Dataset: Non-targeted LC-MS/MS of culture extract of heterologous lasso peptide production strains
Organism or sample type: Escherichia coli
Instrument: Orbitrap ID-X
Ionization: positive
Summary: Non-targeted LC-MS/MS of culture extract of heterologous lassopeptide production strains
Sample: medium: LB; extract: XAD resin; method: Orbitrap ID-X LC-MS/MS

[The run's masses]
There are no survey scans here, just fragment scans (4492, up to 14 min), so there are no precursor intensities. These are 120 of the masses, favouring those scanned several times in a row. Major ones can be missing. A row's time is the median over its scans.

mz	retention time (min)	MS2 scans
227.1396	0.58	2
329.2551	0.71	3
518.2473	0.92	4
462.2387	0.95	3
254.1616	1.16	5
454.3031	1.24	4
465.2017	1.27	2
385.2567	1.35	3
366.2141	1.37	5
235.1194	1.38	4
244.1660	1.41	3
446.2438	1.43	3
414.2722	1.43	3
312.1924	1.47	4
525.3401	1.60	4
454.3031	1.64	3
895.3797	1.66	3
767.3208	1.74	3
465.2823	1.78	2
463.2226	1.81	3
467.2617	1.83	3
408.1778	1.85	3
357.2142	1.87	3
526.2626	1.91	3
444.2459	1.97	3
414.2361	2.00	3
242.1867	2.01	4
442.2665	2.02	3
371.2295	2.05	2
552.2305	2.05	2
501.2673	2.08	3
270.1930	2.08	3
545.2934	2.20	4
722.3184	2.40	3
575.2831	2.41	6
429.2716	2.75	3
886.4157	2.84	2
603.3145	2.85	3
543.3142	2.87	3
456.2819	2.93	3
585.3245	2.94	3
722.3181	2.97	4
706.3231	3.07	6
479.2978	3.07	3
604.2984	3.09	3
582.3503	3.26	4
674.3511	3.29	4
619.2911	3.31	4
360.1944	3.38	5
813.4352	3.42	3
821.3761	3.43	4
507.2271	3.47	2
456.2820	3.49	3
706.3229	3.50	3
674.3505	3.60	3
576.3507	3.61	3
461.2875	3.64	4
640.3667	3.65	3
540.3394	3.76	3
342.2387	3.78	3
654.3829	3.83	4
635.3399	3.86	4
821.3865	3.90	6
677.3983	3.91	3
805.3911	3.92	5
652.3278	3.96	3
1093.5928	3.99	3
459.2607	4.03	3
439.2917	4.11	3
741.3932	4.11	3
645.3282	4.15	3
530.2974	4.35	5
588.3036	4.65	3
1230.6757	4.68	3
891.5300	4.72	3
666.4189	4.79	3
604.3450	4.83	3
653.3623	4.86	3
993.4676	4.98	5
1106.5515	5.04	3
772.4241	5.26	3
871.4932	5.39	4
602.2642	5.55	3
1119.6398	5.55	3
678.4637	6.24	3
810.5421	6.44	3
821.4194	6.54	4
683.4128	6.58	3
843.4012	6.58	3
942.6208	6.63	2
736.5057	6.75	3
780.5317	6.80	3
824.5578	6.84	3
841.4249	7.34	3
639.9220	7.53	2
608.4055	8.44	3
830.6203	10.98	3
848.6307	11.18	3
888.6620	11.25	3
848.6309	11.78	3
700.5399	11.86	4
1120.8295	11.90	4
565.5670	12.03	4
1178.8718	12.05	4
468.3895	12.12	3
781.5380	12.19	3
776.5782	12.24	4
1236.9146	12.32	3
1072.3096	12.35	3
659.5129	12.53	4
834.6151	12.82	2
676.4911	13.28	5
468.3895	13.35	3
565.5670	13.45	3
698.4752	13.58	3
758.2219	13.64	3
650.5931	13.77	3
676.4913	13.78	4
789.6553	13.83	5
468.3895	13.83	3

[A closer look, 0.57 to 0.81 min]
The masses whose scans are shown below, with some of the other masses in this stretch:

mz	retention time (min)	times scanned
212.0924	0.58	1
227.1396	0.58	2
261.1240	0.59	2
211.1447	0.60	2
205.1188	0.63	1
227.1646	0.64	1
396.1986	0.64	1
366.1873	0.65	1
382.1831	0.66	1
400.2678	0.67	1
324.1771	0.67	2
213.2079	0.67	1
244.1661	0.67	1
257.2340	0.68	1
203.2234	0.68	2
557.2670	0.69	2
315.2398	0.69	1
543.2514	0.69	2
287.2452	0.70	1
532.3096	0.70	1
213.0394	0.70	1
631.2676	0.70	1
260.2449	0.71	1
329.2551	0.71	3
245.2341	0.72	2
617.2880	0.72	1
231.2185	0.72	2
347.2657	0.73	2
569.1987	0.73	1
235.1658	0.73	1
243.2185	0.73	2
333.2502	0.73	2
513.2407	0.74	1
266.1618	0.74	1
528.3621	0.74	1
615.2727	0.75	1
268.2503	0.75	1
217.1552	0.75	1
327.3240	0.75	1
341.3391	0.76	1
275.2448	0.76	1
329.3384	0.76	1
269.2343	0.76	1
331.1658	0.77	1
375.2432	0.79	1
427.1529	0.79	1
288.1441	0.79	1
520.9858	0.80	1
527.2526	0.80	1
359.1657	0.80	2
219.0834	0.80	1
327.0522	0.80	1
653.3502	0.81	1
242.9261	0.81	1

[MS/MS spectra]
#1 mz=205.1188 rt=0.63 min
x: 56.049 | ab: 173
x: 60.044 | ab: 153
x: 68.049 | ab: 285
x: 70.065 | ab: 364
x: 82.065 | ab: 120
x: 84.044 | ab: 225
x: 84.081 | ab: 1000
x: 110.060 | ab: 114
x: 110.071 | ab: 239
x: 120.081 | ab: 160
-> Composition C8H17N2O4+; not identified further.

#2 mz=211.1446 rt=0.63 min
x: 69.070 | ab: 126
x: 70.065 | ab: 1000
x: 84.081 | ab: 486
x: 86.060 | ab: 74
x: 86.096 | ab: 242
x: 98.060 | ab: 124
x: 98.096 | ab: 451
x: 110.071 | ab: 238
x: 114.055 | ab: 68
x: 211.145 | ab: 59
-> Likely formula C11H18N2O2 ([M+H]+, ion C11H19N2O2+). Likely class: Carboxylic acids and derivatives.

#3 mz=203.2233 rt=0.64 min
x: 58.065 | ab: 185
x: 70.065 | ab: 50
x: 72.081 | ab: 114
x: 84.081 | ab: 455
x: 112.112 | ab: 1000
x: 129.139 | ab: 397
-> Spermine, C10H26N4, [M+H]+, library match (level 2). SMILES NCCCNCCCCNCCCN

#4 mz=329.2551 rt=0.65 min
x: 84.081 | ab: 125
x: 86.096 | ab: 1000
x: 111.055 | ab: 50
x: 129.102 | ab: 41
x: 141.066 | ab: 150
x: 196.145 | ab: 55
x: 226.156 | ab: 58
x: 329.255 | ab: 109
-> Tentative composition C16H33N4O3+.

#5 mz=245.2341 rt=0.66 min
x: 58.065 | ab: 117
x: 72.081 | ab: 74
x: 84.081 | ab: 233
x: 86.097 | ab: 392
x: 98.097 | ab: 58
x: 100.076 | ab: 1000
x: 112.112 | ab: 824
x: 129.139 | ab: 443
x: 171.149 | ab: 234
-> Level 2: N1-acetylspermine | C12H28N4O | [M+H]+ | CC(=O)NCCCNCCCCNCCCN

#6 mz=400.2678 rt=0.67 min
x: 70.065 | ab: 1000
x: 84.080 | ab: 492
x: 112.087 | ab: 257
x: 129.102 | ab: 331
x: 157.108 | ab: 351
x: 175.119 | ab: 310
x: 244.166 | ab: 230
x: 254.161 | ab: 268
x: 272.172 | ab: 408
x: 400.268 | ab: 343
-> Likely formula C17H33N7O4 ([M+H]+, ion C17H34N7O4+).
Candidates for C17H33N7O4 [M+H]+, with the chance of each: arginylprolyllysine, NCCCCC(NC(=O)C1CCCN1C(=O)C(N)CCCN=C(N)N)C(=O)O 0.46; none of these 0.54

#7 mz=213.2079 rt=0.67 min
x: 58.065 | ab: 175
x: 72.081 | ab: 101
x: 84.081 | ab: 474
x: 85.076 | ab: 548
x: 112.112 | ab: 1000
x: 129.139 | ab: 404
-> Composition C11H25N4+; not identified further.

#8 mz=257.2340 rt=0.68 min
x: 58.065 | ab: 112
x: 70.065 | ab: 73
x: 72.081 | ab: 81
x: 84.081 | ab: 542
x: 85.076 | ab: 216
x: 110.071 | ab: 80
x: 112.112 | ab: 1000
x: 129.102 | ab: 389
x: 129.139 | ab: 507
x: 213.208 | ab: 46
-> By mass alone: 129.139 C7H17N2+, 129.102 C6H13N2O+, 112.112 C7H14N+, 85.076 C4H9N2+, 84.081 C5H10N+. Tentative formulas, best first: C13H29N4O+, score 0.72. Top candidate: [M+H]+ of C13H28N4O. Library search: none.

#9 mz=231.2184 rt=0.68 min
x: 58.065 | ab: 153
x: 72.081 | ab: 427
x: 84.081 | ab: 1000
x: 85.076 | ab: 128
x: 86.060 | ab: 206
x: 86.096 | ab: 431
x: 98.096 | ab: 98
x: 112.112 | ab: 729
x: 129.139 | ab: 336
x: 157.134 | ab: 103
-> Likely formula C11H26N4O ([M+H]+, ion C11H27N4O+).
Candidates for C11H26N4O [M+H]+, with the chance of each: N-[3-[4-(3-aminopropylamino)butylamino]propyl]formamide, NCCCNCCCCNCCCNC=O (in silico) 0.17; N-[2-[4-(3-aminopropylamino)butylamino]ethyl]acetamide, CC(=O)NCCNCCCCNCCCN 0.08; none of these 0.75

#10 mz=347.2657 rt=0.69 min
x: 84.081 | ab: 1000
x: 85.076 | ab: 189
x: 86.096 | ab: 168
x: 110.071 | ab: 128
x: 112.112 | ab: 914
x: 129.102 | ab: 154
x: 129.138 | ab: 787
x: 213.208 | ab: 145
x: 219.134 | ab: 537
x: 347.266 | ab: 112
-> By mass alone: 129.138 C7H17N2+, 112.112 C7H14N+, 86.096 C5H12N+, 85.076 C4H9N2+, 84.081 C5H10N+. Tentative formulas, best first: C16H35N4O4+, score 0.40. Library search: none.

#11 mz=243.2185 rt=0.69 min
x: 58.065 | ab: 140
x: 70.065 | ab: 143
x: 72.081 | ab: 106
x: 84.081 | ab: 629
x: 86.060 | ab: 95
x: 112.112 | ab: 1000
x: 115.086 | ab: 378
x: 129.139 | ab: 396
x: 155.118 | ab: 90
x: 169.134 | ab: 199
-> Tentative composition C12H27N4O+.

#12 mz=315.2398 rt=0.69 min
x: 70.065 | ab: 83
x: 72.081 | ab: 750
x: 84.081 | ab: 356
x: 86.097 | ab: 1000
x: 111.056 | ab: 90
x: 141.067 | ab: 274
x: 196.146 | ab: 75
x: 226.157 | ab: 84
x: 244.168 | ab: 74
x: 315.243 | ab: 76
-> By mass alone: 86.097 C5H12N+, 84.081 C5H10N+, 72.081 C4H10N+, 70.065 C4H8N+. Tentative formulas, best first: C15H31N4O3+, score 0.15. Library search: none.

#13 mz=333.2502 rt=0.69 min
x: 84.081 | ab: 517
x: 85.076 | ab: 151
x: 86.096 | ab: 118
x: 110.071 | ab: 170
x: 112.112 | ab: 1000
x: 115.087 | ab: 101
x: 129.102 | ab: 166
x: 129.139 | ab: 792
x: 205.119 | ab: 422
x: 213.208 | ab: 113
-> By mass alone: 129.139 C7H17N2+, 129.102 C6H13N2O+, 112.112 C7H14N+, 110.071 C5H8N3+, 84.081 C5H10N+. Tentative formulas, best first: C15H33N4O4+, score 0.36. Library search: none.

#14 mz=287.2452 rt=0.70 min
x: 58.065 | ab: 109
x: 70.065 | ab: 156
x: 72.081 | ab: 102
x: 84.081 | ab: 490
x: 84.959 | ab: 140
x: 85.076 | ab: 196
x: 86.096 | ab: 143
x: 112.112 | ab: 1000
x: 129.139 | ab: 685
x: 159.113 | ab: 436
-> Tentative composition C14H31N4O2+. This scan alone may not settle the call.
Candidates for C14H30N4O2 [M+H]+, with the chance of each: N1,N12-Diacetylspermine, CC(=O)NCCCNCCCCNCCCNC(C)=O 0.45; none of these 0.55

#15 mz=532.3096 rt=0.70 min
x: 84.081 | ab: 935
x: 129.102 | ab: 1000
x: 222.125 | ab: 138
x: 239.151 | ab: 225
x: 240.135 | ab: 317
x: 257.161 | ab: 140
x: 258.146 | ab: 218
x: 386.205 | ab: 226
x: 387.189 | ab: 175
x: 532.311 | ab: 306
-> Likely formula C22H41N7O8 ([M+H]+, ion C22H42N7O8+). Likely class: Polypeptides.

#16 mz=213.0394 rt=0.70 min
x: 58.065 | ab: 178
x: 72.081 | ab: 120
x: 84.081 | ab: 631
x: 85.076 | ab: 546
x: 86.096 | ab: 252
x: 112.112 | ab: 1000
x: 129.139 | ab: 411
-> No formula scored well. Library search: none.

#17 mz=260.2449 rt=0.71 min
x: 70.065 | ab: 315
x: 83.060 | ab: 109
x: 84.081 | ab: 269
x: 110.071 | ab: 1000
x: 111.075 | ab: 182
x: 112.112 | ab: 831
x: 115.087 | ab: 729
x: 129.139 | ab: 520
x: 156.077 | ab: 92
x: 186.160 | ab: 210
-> Tentatively NCCCNCCCCNCCCNC(=O)CN or a related isomer (C12H29N5O, [M+H]+).
Candidates for C12H29N5O [M+H]+, with the chance of each: NCCCNCCCCNCCCNC(=O)CN 0.37; none of these 0.63

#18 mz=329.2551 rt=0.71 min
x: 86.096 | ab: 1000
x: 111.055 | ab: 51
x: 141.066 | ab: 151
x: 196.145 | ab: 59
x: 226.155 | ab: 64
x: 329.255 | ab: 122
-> Tentative composition C16H33N4O3+.

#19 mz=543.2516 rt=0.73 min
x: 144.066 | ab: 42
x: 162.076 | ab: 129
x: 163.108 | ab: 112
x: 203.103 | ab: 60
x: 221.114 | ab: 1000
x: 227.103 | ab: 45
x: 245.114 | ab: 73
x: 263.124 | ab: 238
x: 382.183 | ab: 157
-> Likely formula C20H38N4O13 ([M+H]+, ion C20H39N4O13+).

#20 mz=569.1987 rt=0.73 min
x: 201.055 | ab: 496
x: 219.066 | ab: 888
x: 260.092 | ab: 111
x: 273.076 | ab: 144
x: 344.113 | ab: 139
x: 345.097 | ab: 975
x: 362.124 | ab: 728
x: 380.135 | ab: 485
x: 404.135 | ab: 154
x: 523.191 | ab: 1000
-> Losses from the precursor: CH2O2 to 523.191. Tentative formulas, best first: C25H33N2O13+, score 0.87. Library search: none.

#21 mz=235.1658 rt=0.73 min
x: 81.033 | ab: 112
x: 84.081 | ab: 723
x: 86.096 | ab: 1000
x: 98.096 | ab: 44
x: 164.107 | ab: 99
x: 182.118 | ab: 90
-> Likely formula C10H22N2O4 ([M+H]+, ion C10H23N2O4+). Likely class: Organooxygen compounds.
Candidates for C10H22N2O4 [M+H]+, with the chance of each: 1-(5-aminopentylamino)-3,4,5-trihydroxypentan-2-one, NCCCCCNCC(=O)C(O)C(O)CO 0.39; NCCCCCNCC1OC(O)C(O)C1O (in silico) 0.03; none of these 0.58

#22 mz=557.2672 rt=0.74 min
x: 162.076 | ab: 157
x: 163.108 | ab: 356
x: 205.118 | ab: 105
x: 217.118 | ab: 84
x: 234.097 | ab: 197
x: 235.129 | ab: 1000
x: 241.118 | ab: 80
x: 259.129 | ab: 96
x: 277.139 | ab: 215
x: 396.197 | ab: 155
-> Likely formula C21H40N4O13 ([M+H]+, ion C21H41N4O13+). Likely class: Organooxygen compounds.

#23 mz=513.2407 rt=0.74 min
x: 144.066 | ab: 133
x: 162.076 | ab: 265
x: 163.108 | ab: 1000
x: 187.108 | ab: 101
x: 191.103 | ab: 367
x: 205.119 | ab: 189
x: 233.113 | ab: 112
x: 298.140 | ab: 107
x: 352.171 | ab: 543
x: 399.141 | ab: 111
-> Likely formula C19H36N4O12 ([M+H]+, ion C19H37N4O12+).

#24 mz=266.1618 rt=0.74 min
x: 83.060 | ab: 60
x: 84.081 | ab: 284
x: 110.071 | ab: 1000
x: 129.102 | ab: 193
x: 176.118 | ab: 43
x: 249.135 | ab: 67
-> Composition C12H20N5O2+; not identified further.

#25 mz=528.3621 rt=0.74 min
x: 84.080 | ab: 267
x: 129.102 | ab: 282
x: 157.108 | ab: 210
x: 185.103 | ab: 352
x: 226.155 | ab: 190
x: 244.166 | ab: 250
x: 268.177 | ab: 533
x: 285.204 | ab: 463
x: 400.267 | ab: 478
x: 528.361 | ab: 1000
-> Tentative composition C23H46N9O5+.

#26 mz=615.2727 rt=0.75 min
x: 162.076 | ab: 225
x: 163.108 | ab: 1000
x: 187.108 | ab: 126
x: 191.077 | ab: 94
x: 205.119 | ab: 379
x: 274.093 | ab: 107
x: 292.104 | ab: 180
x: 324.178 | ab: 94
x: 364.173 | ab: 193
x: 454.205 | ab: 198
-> Likely formula C23H42N4O15 ([M+H]+, ion C23H43N4O15+).

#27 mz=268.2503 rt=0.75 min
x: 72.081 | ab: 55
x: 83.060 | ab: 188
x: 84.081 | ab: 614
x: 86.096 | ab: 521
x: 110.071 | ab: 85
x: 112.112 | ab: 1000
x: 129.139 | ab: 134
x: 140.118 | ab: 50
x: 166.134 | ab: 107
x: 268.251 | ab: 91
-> By mass alone: 140.118 C7H14N3+, 129.139 C7H17N2+, 110.071 C5H8N3+, 83.060 C4H7N2+. Tentative formulas, best first: C14H30N5+, score 0.13. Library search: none.

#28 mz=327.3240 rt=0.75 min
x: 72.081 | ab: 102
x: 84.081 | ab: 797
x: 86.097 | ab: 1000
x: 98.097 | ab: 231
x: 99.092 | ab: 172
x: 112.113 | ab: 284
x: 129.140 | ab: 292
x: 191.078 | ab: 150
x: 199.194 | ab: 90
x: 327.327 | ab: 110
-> By mass alone: 99.092 C5H11N2+, 98.097 C6H12N+, 86.097 C5H12N+, 84.081 C5H10N+, 72.081 C4H10N+. No formula scored well. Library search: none.

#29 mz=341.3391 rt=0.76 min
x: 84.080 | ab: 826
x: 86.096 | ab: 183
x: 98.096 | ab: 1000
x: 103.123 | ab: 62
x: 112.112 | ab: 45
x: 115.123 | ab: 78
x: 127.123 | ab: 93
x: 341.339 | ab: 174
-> By mass alone: 127.123 C7H15N2+, 115.123 C6H15N2+, 98.096 C6H12N+, 86.096 C5H12N+, 84.080 C5H10N+. Tentative formulas, best first: C18H41N6+, score 0.30. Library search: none.

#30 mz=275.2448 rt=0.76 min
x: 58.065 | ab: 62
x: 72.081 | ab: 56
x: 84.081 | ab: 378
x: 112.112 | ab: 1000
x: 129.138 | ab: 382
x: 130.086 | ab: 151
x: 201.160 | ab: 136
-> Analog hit: N1-acetylspermine | CC(=O)NCCCNCCCCNCCCN | [M+H]+ | delta +30.0106 | +CH2O. 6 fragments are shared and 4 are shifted. That gives C13H30N4O2 ([M+H]+). The formula is firmer than the structure.

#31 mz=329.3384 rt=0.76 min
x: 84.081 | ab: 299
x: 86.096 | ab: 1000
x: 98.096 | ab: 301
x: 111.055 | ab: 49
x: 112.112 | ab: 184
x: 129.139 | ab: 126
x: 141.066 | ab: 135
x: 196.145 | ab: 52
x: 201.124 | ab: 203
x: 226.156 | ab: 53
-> By mass alone: 129.139 C7H17N2+, 112.112 C7H14N+, 98.096 C6H12N+, 86.096 C5H12N+, 84.081 C5H10N+. No formula scored well. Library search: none.

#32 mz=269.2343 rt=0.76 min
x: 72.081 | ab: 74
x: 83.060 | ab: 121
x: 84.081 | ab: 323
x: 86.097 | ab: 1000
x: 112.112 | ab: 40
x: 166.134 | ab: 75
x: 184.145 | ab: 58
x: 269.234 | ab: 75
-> Tentative composition C14H29N4O+. This ion alone may not settle the call.

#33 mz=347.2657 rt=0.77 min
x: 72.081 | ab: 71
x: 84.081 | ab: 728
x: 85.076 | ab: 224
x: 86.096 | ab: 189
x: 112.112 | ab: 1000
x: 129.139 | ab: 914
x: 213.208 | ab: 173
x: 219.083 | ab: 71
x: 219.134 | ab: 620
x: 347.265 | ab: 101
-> By mass alone: 129.139 C7H17N2+, 112.112 C7H14N+, 86.096 C5H12N+, 85.076 C4H9N2+, 84.081 C5H10N+. Tentative formulas, best first: C16H35N4O4+, score 0.38. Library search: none.

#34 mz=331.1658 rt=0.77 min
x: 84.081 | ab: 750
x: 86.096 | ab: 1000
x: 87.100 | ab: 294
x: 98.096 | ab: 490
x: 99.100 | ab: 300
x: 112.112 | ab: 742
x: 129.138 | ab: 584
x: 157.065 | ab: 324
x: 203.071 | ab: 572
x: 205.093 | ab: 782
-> Tentative composition C18H23N2O4+.

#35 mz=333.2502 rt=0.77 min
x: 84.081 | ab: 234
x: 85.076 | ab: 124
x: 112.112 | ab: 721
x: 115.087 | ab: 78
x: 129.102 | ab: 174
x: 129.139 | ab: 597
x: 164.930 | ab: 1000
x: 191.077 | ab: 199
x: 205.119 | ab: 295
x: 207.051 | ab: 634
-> By mass alone: 129.139 C7H17N2+, 129.102 C6H13N2O+, 112.112 C7H14N+, 85.076 C4H9N2+, 84.081 C5H10N+. No formula scored well. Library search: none.

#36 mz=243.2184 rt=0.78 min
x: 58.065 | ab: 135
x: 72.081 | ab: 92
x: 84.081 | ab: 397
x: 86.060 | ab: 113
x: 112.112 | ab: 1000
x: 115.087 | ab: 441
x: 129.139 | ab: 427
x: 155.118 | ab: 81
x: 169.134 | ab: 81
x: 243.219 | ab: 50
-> Tentative composition C12H27N4O+.

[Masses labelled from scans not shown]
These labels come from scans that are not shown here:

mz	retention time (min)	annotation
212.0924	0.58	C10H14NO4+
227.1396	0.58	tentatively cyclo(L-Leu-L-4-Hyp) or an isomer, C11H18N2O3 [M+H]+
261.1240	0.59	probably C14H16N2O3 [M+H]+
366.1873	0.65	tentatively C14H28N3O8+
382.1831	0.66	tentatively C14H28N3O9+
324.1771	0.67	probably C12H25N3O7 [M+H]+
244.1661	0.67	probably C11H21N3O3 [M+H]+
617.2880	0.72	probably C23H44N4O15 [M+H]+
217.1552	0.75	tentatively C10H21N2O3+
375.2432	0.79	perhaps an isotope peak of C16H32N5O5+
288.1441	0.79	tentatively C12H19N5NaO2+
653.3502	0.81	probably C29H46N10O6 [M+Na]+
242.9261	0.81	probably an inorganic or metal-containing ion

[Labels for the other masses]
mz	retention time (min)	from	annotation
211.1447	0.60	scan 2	probably C11H18N2O2 [M+H]+
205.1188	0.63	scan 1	C8H17N2O4+
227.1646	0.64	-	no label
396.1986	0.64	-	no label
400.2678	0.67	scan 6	probably C17H33N7O4 [M+H]+
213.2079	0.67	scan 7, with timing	probably [M+H-H2O]+ of the molecule that gives 231.2185 (C11H26N4O)
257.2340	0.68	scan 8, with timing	probably [M+H-H2O]+ of the molecule that gives 275.2448 (C13H30N4O2)
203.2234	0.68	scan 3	putatively Spermine, C10H26N4 [M+H]+
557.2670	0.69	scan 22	probably C21H40N4O13 [M+H]+
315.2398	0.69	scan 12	no label
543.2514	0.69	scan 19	probably C20H38N4O13 [M+H]+
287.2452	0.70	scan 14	tentatively C14H31N4O2+
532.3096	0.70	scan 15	probably C22H41N7O8 [M+H]+
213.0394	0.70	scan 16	no label
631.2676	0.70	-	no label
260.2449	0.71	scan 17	tentatively NCCCNCCCCNCCCNC(=O)CN or an isomer, C12H29N5O [M+H]+
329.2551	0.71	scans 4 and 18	tentatively C16H33N4O3+
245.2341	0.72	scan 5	putatively N1-acetylspermine, C12H28N4O [M+H]+
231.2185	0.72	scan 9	probably C11H26N4O [M+H]+
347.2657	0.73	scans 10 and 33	no label
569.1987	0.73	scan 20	no label
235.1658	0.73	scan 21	probably C10H22N2O4 [M+H]+
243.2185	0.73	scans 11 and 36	tentatively C12H27N4O+
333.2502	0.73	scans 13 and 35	no label
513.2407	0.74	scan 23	probably C19H36N4O12 [M+H]+
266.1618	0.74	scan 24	C12H20N5O2+
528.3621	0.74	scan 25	tentatively C23H46N9O5+
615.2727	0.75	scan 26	probably C23H42N4O15 [M+H]+
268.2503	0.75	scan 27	no label
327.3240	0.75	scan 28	no label
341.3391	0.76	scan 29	no label
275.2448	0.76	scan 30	probably C13H30N4O2 [M+H]+
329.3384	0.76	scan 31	no label
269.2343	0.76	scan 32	tentatively C14H29N4O+
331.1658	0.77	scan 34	tentatively C18H23N2O4+
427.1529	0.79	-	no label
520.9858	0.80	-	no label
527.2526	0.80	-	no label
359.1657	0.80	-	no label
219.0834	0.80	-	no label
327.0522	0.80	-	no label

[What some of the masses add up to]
- At 0.72 min, 2 masses probably come from one molecule, C11H26N4O: 231.2185 [M+H]+ and 213.2079 [M+H-H2O]+.
- At 0.76 min, 2 masses probably come from one molecule, C13H30N4O2: 275.2448 [M+H]+ and 257.2340 [M+H-H2O]+.